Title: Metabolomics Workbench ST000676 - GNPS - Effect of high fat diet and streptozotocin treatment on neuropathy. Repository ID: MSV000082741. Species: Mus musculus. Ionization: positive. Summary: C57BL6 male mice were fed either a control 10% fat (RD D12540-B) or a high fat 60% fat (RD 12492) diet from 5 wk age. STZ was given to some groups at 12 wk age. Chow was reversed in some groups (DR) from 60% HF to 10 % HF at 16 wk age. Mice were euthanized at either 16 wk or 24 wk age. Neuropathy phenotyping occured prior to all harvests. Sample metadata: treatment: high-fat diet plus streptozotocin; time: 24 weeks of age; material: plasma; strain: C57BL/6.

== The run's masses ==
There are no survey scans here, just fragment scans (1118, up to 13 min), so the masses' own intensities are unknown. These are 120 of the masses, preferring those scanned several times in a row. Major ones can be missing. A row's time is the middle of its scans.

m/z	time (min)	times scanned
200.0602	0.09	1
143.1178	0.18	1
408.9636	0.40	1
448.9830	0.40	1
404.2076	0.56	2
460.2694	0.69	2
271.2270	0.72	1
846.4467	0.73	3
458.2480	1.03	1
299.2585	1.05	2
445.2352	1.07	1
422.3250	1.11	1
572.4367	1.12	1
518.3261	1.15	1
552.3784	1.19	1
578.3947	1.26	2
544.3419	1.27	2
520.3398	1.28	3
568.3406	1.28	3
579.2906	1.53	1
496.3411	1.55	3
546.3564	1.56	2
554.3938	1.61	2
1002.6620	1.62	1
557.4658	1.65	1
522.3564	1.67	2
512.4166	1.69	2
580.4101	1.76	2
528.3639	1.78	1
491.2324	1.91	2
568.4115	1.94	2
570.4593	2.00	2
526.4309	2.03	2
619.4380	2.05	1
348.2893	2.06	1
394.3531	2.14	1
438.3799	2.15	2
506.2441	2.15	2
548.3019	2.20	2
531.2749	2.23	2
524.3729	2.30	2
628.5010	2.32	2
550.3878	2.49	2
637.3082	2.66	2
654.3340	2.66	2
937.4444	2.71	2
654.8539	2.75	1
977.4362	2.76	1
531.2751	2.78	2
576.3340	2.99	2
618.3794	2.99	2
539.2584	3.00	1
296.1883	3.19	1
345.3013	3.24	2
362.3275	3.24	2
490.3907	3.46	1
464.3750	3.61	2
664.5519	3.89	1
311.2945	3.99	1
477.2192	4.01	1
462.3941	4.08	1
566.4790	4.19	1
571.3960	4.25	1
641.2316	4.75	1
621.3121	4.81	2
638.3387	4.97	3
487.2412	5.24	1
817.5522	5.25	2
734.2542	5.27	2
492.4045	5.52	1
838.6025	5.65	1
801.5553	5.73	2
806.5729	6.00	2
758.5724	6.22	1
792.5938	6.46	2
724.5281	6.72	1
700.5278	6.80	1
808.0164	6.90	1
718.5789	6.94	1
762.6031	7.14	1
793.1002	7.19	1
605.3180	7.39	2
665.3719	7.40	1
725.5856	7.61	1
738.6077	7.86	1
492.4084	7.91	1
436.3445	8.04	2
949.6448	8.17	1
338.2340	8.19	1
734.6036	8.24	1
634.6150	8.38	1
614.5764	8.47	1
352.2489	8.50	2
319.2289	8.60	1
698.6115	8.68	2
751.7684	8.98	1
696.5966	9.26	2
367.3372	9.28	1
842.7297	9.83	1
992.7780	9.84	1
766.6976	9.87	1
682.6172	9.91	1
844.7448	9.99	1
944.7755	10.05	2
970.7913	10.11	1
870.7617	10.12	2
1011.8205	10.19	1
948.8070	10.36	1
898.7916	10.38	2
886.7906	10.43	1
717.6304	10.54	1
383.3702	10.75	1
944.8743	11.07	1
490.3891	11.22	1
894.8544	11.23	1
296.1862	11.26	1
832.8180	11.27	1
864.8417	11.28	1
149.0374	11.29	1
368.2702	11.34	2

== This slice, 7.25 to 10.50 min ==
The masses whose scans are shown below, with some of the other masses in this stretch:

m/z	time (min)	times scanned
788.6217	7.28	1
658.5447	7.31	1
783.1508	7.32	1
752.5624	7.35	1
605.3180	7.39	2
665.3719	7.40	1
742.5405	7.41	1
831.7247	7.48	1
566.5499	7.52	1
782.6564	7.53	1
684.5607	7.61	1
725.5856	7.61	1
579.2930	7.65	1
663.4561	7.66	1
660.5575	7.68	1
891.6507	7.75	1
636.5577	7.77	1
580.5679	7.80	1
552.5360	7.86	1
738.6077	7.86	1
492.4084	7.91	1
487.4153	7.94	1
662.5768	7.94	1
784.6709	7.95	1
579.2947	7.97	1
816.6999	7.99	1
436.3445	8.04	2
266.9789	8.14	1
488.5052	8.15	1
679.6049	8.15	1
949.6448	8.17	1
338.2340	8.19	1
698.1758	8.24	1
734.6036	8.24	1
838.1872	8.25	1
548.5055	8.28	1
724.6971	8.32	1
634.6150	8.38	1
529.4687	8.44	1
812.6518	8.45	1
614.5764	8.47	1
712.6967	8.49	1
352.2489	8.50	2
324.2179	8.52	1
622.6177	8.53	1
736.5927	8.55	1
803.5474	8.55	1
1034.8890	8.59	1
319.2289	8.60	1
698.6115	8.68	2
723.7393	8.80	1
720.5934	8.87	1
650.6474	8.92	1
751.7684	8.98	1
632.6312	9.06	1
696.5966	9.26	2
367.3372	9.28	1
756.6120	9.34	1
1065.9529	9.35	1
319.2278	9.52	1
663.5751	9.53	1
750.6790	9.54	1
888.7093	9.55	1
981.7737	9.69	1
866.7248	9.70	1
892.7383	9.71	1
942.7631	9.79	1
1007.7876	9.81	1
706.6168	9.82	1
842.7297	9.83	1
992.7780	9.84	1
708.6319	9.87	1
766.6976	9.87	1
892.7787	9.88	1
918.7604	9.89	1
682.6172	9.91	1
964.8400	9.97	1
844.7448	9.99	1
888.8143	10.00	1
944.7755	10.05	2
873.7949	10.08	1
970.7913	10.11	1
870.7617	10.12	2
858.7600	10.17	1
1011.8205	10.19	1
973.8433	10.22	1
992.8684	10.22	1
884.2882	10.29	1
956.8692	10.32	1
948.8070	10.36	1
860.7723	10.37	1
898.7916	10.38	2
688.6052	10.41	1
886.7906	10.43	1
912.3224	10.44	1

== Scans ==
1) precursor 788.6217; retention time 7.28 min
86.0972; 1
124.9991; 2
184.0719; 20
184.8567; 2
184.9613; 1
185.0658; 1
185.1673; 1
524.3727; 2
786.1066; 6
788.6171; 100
phosphatidylcholine; PC 36:1; C44H86NO8P; [M+H]+.
Peak formulas, by exact mass:
  m/z 86.0972 C5H12N+
  m/z 124.9991 C2H6O4P+
  m/z 184.0719 C5H15NO4P+
  m/z 524.3727 C26H55NO7P+
  m/z 788.6171 precursor

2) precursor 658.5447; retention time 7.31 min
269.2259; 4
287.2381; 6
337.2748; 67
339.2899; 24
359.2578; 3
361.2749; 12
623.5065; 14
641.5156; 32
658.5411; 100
[M+NH4]+ of DG 38:6, C41H68O5 (rule-based lipid annotation).
Peak formulas, by exact mass:
  m/z 269.2259 C20H29+
  m/z 287.2381 C20H31O+
  m/z 337.2748 C21H37O3+
  m/z 339.2899 C21H39O3+
  m/z 359.2578 C23H35O3+
  m/z 361.2749 C23H37O3+
  m/z 623.5065 C41H67O4+ loss of H2O + NH3
  m/z 641.5156 C41H69O5+ loss of NH3
  m/z 658.5411 precursor

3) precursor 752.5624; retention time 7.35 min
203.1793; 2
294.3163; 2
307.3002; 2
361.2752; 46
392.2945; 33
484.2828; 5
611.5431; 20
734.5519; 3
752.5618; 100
[M+H]+ of PE O-38:5, C43H78NO7P. Confidence 0.99.
Peak formulas, by exact mass:
  m/z 203.1793 C15H23+
  m/z 294.3163 C20H40N+
  m/z 307.3002 C21H39O+
  m/z 361.2752 C23H37O3+
  m/z 484.2828 C25H43NO6P+
  m/z 611.5431 C41H71O3+
  m/z 734.5519 C43H77NO6P+ loss of H2O
  m/z 752.5618 precursor

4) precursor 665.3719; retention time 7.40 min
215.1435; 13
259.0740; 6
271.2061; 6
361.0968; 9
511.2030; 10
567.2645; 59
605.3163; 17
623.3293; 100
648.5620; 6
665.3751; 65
Ranked ion formulas (unconfirmed): C32H57O14+ 0.08.

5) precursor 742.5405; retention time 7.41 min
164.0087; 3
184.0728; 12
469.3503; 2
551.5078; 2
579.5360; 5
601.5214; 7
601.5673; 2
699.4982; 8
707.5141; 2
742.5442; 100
Ion formula probably C41H77NO8P+. Confidence 0.73.
Peak formulas, by exact mass:
  m/z 184.0728 C5H15NO4P+
  m/z 579.5360 C37H71O4+
  m/z 601.5214 C39H69O4+
  m/z 699.4982 C39H72O8P+ loss of C2H5N
  m/z 742.5442 precursor

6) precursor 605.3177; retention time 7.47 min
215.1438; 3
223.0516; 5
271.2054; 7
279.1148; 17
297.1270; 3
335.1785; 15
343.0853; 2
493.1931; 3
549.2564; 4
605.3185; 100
[M+H]+ of C33H50O6P2. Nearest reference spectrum Bis (2,4-di-tert-butylphenyl) pentaerythritol diphosphite, CC(C)(C)c1ccc(OP2OCC3(CO2)COP(Oc2ccc(C(C)(C)C)cc2C(C)(C)C)OC3)c(C(C)(C)C)c1; the fit is partial, so an isomer is as likely.
Peak formulas, by exact mass:
  m/z 215.1438 C15H19O+
  m/z 223.0516 C11H12O3P+
  m/z 271.2054 C19H27O+
  m/z 335.1785 C19H28O3P+
  m/z 605.3185 precursor

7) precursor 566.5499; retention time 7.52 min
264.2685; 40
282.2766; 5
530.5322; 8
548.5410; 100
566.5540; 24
Fragments are those of a ceramide. Mass fits Cer 18:1;O2/18:0, C36H71NO3, as [M+H]+.
Peak formulas, by exact mass:
  m/z 264.2685 C18H34N+
  m/z 530.5322 C36H68NO+ loss of 2 H2O
  m/z 548.5410 C36H70NO2+ loss of H2O
  m/z 566.5540 precursor

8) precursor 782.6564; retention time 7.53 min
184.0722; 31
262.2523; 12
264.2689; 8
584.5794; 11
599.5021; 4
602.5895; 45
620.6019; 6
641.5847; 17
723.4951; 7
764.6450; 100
Losses from the precursor: H2O to 764.6450, C6H12O6 to 602.5895.

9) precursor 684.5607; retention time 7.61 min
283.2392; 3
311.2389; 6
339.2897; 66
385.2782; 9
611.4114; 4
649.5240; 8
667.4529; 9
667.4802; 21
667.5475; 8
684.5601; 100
Ion formula probably C43H74NO5+.
Peak formulas, by exact mass:
  m/z 311.2389 C22H31O+
  m/z 339.2897 C21H39O3+
  m/z 649.5240 C43H69O4+ loss of H2O + NH3
  m/z 684.5601 precursor

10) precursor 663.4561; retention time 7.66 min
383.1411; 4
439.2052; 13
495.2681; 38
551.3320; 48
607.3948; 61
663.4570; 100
Tris(2,4-di-tert-butylphenyl)phosphate, C42H63O4P, [M+H]+, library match (level 2). SMILES CC(C)(C)c1ccc(OP(=O)(Oc2ccc(C(C)(C)C)cc2C(C)(C)C)Oc2ccc(C(C)(C)C)cc2C(C)(C)C)c(C(C)(C)C)c1.
Peak formulas, by exact mass:
  m/z 383.1411 C22H24O4P+
  m/z 439.2052 C26H32O4P+
  m/z 495.2681 C30H40O4P+
  m/z 551.3320 C34H48O4P+
  m/z 607.3948 C38H56O4P+ loss of C4H8
  m/z 663.4570 precursor

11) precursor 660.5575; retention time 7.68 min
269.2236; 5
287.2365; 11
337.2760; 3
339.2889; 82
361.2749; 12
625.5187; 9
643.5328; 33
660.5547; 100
diacylglycerol; DG 18:1_20:4; C41H70O5; [M+NH4]+.
Peak formulas, by exact mass:
  m/z 287.2365 C20H31O+
  m/z 339.2889 C21H39O3+
  m/z 361.2749 C23H37O3+
  m/z 625.5187 C41H69O4+ loss of H2O + NH3
  m/z 643.5328 C41H71O5+ loss of NH3
  m/z 660.5547 precursor

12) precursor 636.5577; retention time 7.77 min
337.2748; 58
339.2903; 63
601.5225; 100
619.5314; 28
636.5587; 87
Level 3: DG 18:1_18:2 | C39H70O5 | [M+NH4]+.
Peak formulas, by exact mass:
  m/z 337.2748 C21H37O3+
  m/z 339.2903 C21H39O3+
  m/z 601.5225 C39H69O4+ loss of H2O + NH3
  m/z 619.5314 C39H71O5+ loss of NH3
  m/z 636.5587 precursor

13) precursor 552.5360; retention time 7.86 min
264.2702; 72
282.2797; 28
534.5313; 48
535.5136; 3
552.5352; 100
ceramide; Cer 18:1;O2/17:0; C35H69NO3; [M+H]+.
Peak formulas, by exact mass:
  m/z 264.2702 C18H34N+
  m/z 282.2797 C18H36NO+
  m/z 552.5352 precursor

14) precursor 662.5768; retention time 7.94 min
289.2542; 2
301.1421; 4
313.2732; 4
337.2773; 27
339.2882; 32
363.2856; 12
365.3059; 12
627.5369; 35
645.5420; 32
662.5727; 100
The ion is C41H76NO5+. Confidence 0.99. Likely class: Glycerolipids.
Peak formulas, by exact mass:
  m/z 289.2542 C20H33O+
  m/z 313.2732 C19H37O3+
  m/z 339.2882 C21H39O3+
  m/z 365.3059 C23H41O3+
  m/z 627.5369 C41H71O4+ loss of H2O + NH3
  m/z 645.5420 C41H73O5+ loss of NH3
  m/z 662.5727 precursor

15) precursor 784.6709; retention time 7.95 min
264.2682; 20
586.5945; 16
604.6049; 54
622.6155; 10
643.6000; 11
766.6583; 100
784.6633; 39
Ion C46H90NO8+, likely [M+H]+ of C46H89NO8; structure open. Confidence 1.00.
Peak formulas, by exact mass:
  m/z 264.2682 C18H34N+
  m/z 586.5945 C40H76NO+
  m/z 604.6049 C40H78NO2+
  m/z 622.6155 C40H80NO3+
  m/z 643.6000 C43H79O3+
  m/z 766.6583 C46H88NO7+ loss of H2O
  m/z 784.6633 precursor

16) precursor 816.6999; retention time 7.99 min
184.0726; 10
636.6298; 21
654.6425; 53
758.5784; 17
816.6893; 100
Losses from the precursor: C6H10O5 to 654.6425, C6H12O6 to 636.6298.

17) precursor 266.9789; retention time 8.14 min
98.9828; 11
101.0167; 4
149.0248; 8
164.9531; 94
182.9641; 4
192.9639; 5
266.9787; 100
Reads as inorganic or metal-containing ion. Confidence 0.80.

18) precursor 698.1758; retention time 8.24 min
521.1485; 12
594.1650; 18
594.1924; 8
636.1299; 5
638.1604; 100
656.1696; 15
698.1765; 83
Ranked ion formulas (unconfirmed): C33H32NO16+ 0.08.

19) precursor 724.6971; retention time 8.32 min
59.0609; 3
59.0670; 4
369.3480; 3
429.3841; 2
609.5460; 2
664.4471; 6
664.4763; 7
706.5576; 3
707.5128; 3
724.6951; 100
Ion formula probably C49H90NO2+.

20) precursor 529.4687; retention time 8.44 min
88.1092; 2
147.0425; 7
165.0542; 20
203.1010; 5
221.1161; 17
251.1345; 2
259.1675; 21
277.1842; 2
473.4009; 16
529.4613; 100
[M+H]+ of C35H60O3; a weak lead is CCCCCCCCCCCCCCCCCCOC(=O)C=Cc1cc(C(C)(C)C)c(O)c(C(C)(C)C)c1 or something close to it. Confidence 0.67.
Peak formulas, by exact mass:
  m/z 165.0542 C9H9O3+
  m/z 221.1161 C13H17O3+
  m/z 259.1675 C17H23O2+
  m/z 473.4009 C31H53O3+ loss of C4H8
  m/z 529.4613 precursor

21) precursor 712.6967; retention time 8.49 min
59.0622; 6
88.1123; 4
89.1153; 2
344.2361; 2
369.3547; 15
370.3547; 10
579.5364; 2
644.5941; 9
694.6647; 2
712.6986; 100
Ion formula probably C48H90NO2+.

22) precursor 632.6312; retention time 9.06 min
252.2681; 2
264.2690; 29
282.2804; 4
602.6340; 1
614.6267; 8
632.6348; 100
Ion C42H82NO2+, likely [M+H-H2O]+ of C42H83NO3; structure open. Confidence 0.99.
Peak formulas, by exact mass:
  m/z 252.2681 C17H34N+
  m/z 264.2690 C18H34N+
  m/z 282.2804 C18H36NO+
  m/z 614.6267 C42H80NO+ loss of H2O
  m/z 632.6348 precursor

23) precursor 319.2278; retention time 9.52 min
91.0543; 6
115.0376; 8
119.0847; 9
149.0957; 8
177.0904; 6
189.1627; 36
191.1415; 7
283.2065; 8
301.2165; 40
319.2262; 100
The ion is C20H31O3+. Confidence 1.00.
Peak formulas, by exact mass:
  m/z 91.0543 C7H7+
  m/z 115.0376 C5H7O3+
  m/z 119.0847 C9H11+
  m/z 149.0957 C10H13O+
  m/z 177.0904 C11H13O2+
  m/z 189.1627 C14H21+
  m/z 191.1415 C13H19O+
  m/z 283.2065 C20H27O+ loss of 2 H2O
  m/z 301.2165 C20H29O2+ loss of H2O
  m/z 319.2262 precursor

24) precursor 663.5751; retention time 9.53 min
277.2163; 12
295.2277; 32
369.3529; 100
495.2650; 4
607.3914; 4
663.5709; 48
Ion C45H75O3+, likely [M+H]+ of C45H74O3; structure open. Confidence 0.99.
Possible structures for C45H74O3 [M+H]+ (probability):
  CCCCCc1oc(CCCCCCC(=O)OC2CCC3(C)C(=CCC4C3CCC3(C)C(C(C)CCCC(C)C)CCC43)C2)c(C)c1C: 0.14
  not listed: 0.86
Peak formulas, by exact mass:
  m/z 277.2163 C18H29O2+
  m/z 295.2277 C18H31O3+
  m/z 369.3529 C27H45+
  m/z 663.5709 precursor

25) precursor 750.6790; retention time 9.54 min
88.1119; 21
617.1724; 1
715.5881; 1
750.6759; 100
Small ions: 88.1119 C5H14N+. Ranked ion formulas (unconfirmed): C50H88NO3+ 0.32.

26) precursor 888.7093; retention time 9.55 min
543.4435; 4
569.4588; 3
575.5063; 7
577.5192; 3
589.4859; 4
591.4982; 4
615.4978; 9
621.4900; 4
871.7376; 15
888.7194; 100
The ion is C57H94NO6+. Confidence 0.98.
Peak formulas, by exact mass:
  m/z 577.5192 C37H69O4+
  m/z 591.4982 C37H67O5+
  m/z 615.4978 C39H67O5+
  m/z 621.4900 C41H65O4+

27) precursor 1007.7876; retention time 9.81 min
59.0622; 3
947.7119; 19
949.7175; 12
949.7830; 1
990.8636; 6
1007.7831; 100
The ion is C65H103N2O6+. This ion alone may not settle the call. Confidence 0.94.
Peak formulas, by exact mass:
  m/z 947.7119 C63H95O6+ loss of C2H8N2
  m/z 949.7830 C63H101N2O4+ loss of C2H2O2
  m/z 1007.7831 precursor

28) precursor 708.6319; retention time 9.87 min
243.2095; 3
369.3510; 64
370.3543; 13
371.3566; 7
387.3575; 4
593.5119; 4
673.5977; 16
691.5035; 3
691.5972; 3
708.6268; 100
Ion C47H82NO3+, likely [M+NH4]+ of C47H78O3; structure open. Confidence 0.72.
Possible structures for C47H78O3 [M+NH4]+ (probability):
  CCCCCC=CCC=CCC=CCC=CCCCC(=O)OC1CC(O)CC2CCC3C4CCC(C(C)CCCC(C)C)C4(C)CCC3C21C: 0.11
  not listed: 0.89
Peak formulas, by exact mass:
  m/z 243.2095 C18H27+
  m/z 369.3510 C27H45+
  m/z 691.5972 C47H79O3+ loss of NH3
  m/z 708.6268 precursor

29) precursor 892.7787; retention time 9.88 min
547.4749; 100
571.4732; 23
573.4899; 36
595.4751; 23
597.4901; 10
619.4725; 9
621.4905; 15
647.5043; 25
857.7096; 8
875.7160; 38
Ion formula probably C58H102NO5+. Confidence 0.56.
Peak formulas, by exact mass:
  m/z 571.4732 C37H63O4+
  m/z 573.4899 C37H65O4+
  m/z 595.4751 C39H63O4+
  m/z 597.4901 C39H65O4+
  m/z 621.4905 C41H65O4+

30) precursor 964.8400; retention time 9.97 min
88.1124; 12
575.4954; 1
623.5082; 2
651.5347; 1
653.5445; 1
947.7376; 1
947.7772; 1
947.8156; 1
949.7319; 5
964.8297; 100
Ion formula probably C62H110NO6+. Confidence 0.80.
Peak formulas, by exact mass:
  m/z 623.5082 C41H67O4+
  m/z 651.5347 C43H71O4+
  m/z 964.8297 precursor

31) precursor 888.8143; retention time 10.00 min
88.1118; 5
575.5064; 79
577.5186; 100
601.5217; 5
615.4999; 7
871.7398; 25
Ion C56H106NO6+, likely [M+NH4]+ of C56H102O6; structure open. Confidence 0.89.
Peak formulas, by exact mass:
  m/z 575.5064 C37H67O4+
  m/z 577.5186 C37H69O4+
  m/z 601.5217 C39H69O4+

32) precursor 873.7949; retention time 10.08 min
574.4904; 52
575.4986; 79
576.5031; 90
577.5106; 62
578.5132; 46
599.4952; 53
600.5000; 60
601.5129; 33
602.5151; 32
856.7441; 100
Ion formula probably C56H105O6+. This ion alone may not settle the call.

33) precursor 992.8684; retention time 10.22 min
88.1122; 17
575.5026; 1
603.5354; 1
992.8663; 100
Ion formula probably C64H114NO6+. A better scan would help confirm this. Confidence 0.70.
Peak formulas, by exact mass:
  m/z 575.5026 C37H67O4+
  m/z 603.5354 C39H71O4+
  m/z 992.8663 precursor

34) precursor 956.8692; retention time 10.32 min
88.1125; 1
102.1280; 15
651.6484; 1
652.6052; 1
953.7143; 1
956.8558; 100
Ion formula probably C61H114NO6+. Confidence 0.88.
Peak formulas, by exact mass:
  m/z 651.6484 C46H83O+
  m/z 652.6052 C44H78NO2+
  m/z 956.8558 precursor

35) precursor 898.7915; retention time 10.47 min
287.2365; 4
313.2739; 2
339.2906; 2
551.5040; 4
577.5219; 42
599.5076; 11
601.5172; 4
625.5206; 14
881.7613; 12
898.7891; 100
The ion is C57H104NO6+. Confidence 1.00.
Peak formulas, by exact mass:
  m/z 287.2365 C20H31O+
  m/z 313.2739 C19H37O3+
  m/z 339.2906 C21H39O3+
  m/z 551.5040 C35H67O4+
  m/z 599.5076 C39H67O4+
  m/z 601.5172 C39H69O4+
  m/z 625.5206 C41H69O4+
  m/z 881.7613 C57H101O6+ loss of NH3
  m/z 898.7891 precursor

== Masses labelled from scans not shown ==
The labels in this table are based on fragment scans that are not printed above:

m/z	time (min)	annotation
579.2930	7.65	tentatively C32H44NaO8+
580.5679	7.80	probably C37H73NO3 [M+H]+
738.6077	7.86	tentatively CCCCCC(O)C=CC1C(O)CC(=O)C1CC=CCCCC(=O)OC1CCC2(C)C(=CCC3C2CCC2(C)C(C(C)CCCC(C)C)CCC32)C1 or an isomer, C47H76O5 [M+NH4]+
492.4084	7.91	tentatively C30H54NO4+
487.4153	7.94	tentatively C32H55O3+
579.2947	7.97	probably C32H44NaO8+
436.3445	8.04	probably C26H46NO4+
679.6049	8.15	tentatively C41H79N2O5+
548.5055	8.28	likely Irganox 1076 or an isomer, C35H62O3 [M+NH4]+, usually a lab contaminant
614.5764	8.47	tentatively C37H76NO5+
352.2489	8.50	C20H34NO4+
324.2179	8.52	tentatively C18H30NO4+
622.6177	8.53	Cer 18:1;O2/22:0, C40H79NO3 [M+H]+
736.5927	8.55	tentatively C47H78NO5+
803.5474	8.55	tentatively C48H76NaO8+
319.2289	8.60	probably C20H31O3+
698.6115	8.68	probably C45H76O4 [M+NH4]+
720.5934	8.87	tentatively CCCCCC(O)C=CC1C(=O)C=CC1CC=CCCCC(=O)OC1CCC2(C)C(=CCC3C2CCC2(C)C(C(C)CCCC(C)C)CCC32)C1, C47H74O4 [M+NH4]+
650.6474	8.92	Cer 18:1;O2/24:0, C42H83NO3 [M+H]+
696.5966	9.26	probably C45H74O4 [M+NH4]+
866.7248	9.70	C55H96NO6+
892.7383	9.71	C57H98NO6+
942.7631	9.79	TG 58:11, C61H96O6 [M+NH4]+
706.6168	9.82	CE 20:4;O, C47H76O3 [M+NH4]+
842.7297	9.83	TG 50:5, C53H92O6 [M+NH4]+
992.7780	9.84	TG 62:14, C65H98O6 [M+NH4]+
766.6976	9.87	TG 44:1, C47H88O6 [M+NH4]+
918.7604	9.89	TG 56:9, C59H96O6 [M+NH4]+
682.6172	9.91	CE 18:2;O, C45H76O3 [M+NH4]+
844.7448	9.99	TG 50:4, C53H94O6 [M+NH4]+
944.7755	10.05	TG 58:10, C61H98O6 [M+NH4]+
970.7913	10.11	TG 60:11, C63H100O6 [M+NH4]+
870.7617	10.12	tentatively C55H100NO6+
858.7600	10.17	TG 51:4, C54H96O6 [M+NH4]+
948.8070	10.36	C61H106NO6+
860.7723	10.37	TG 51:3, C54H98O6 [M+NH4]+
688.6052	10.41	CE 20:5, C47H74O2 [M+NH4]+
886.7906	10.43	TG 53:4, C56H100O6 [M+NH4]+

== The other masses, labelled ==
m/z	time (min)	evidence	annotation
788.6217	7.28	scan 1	PC 36:1, C44H86NO8P [M+H]+
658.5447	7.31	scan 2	DG 38:6, C41H68O5 [M+NH4]+
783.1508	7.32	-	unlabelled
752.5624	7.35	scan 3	PE O-38:5, C43H78NO7P [M+H]+
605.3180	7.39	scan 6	tentatively Bis (2,4-di-tert-butylphenyl) pentaerythritol diphosphite or an isomer, C33H50O6P2 [M+H]+, usually a lab contaminant
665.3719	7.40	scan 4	unlabelled
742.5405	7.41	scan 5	tentatively C41H77NO8P+
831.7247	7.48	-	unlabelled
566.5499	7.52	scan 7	Cer 18:1;O2/18:0, C36H71NO3 [M+H]+
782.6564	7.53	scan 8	unlabelled
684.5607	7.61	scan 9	tentatively C43H74NO5+
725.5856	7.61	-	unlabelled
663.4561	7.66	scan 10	putatively Tris(2,4-di-tert-butylphenyl)phosphate, C42H63O4P [M+H]+, usually a lab contaminant
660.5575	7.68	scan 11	DG 18:1_20:4, C41H70O5 [M+NH4]+
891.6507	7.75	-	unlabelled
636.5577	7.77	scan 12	DG 18:1_18:2, C39H70O5 [M+NH4]+
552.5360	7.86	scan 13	Cer 18:1;O2/17:0, C35H69NO3 [M+H]+
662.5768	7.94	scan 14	C41H76NO5+
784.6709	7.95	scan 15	probably C46H89NO8 [M+H]+
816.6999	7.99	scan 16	unlabelled
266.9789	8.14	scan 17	probably an inorganic or metal-containing ion
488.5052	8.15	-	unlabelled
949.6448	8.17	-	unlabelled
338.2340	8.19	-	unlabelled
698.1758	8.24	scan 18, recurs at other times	unlabelled (perhaps background, or a peak's tail)
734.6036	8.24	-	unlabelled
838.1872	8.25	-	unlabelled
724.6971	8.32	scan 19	tentatively C49H90NO2+
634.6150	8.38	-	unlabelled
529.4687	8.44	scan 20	tentatively CCCCCCCCCCCCCCCCCCOC(=O)C=Cc1cc(C(C)(C)C)c(O)c(C(C)(C)C)c1 or an isomer, C35H60O3 [M+H]+, usually a lab contaminant
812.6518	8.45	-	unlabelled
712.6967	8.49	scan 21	tentatively C48H90NO2+
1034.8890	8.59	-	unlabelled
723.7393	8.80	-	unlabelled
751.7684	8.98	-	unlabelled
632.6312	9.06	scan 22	probably C42H83NO3 [M+H-H2O]+
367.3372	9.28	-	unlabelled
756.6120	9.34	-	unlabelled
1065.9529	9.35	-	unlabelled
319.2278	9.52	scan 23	C20H31O3+
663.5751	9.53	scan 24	probably C45H74O3 [M+H]+
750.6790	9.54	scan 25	unlabelled
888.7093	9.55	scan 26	C57H94NO6+
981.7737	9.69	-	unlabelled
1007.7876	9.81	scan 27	probably C65H103N2O6+
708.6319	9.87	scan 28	probably C47H78O3 [M+NH4]+
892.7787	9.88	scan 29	tentatively C58H102NO5+
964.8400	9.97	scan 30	tentatively C62H110NO6+
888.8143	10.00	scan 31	probably C56H102O6 [M+NH4]+
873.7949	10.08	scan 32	tentatively C56H105O6+
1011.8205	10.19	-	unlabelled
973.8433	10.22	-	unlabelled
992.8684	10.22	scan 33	tentatively C64H114NO6+
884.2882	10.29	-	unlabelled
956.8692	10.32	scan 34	tentatively C61H114NO6+
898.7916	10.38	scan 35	C57H104NO6+
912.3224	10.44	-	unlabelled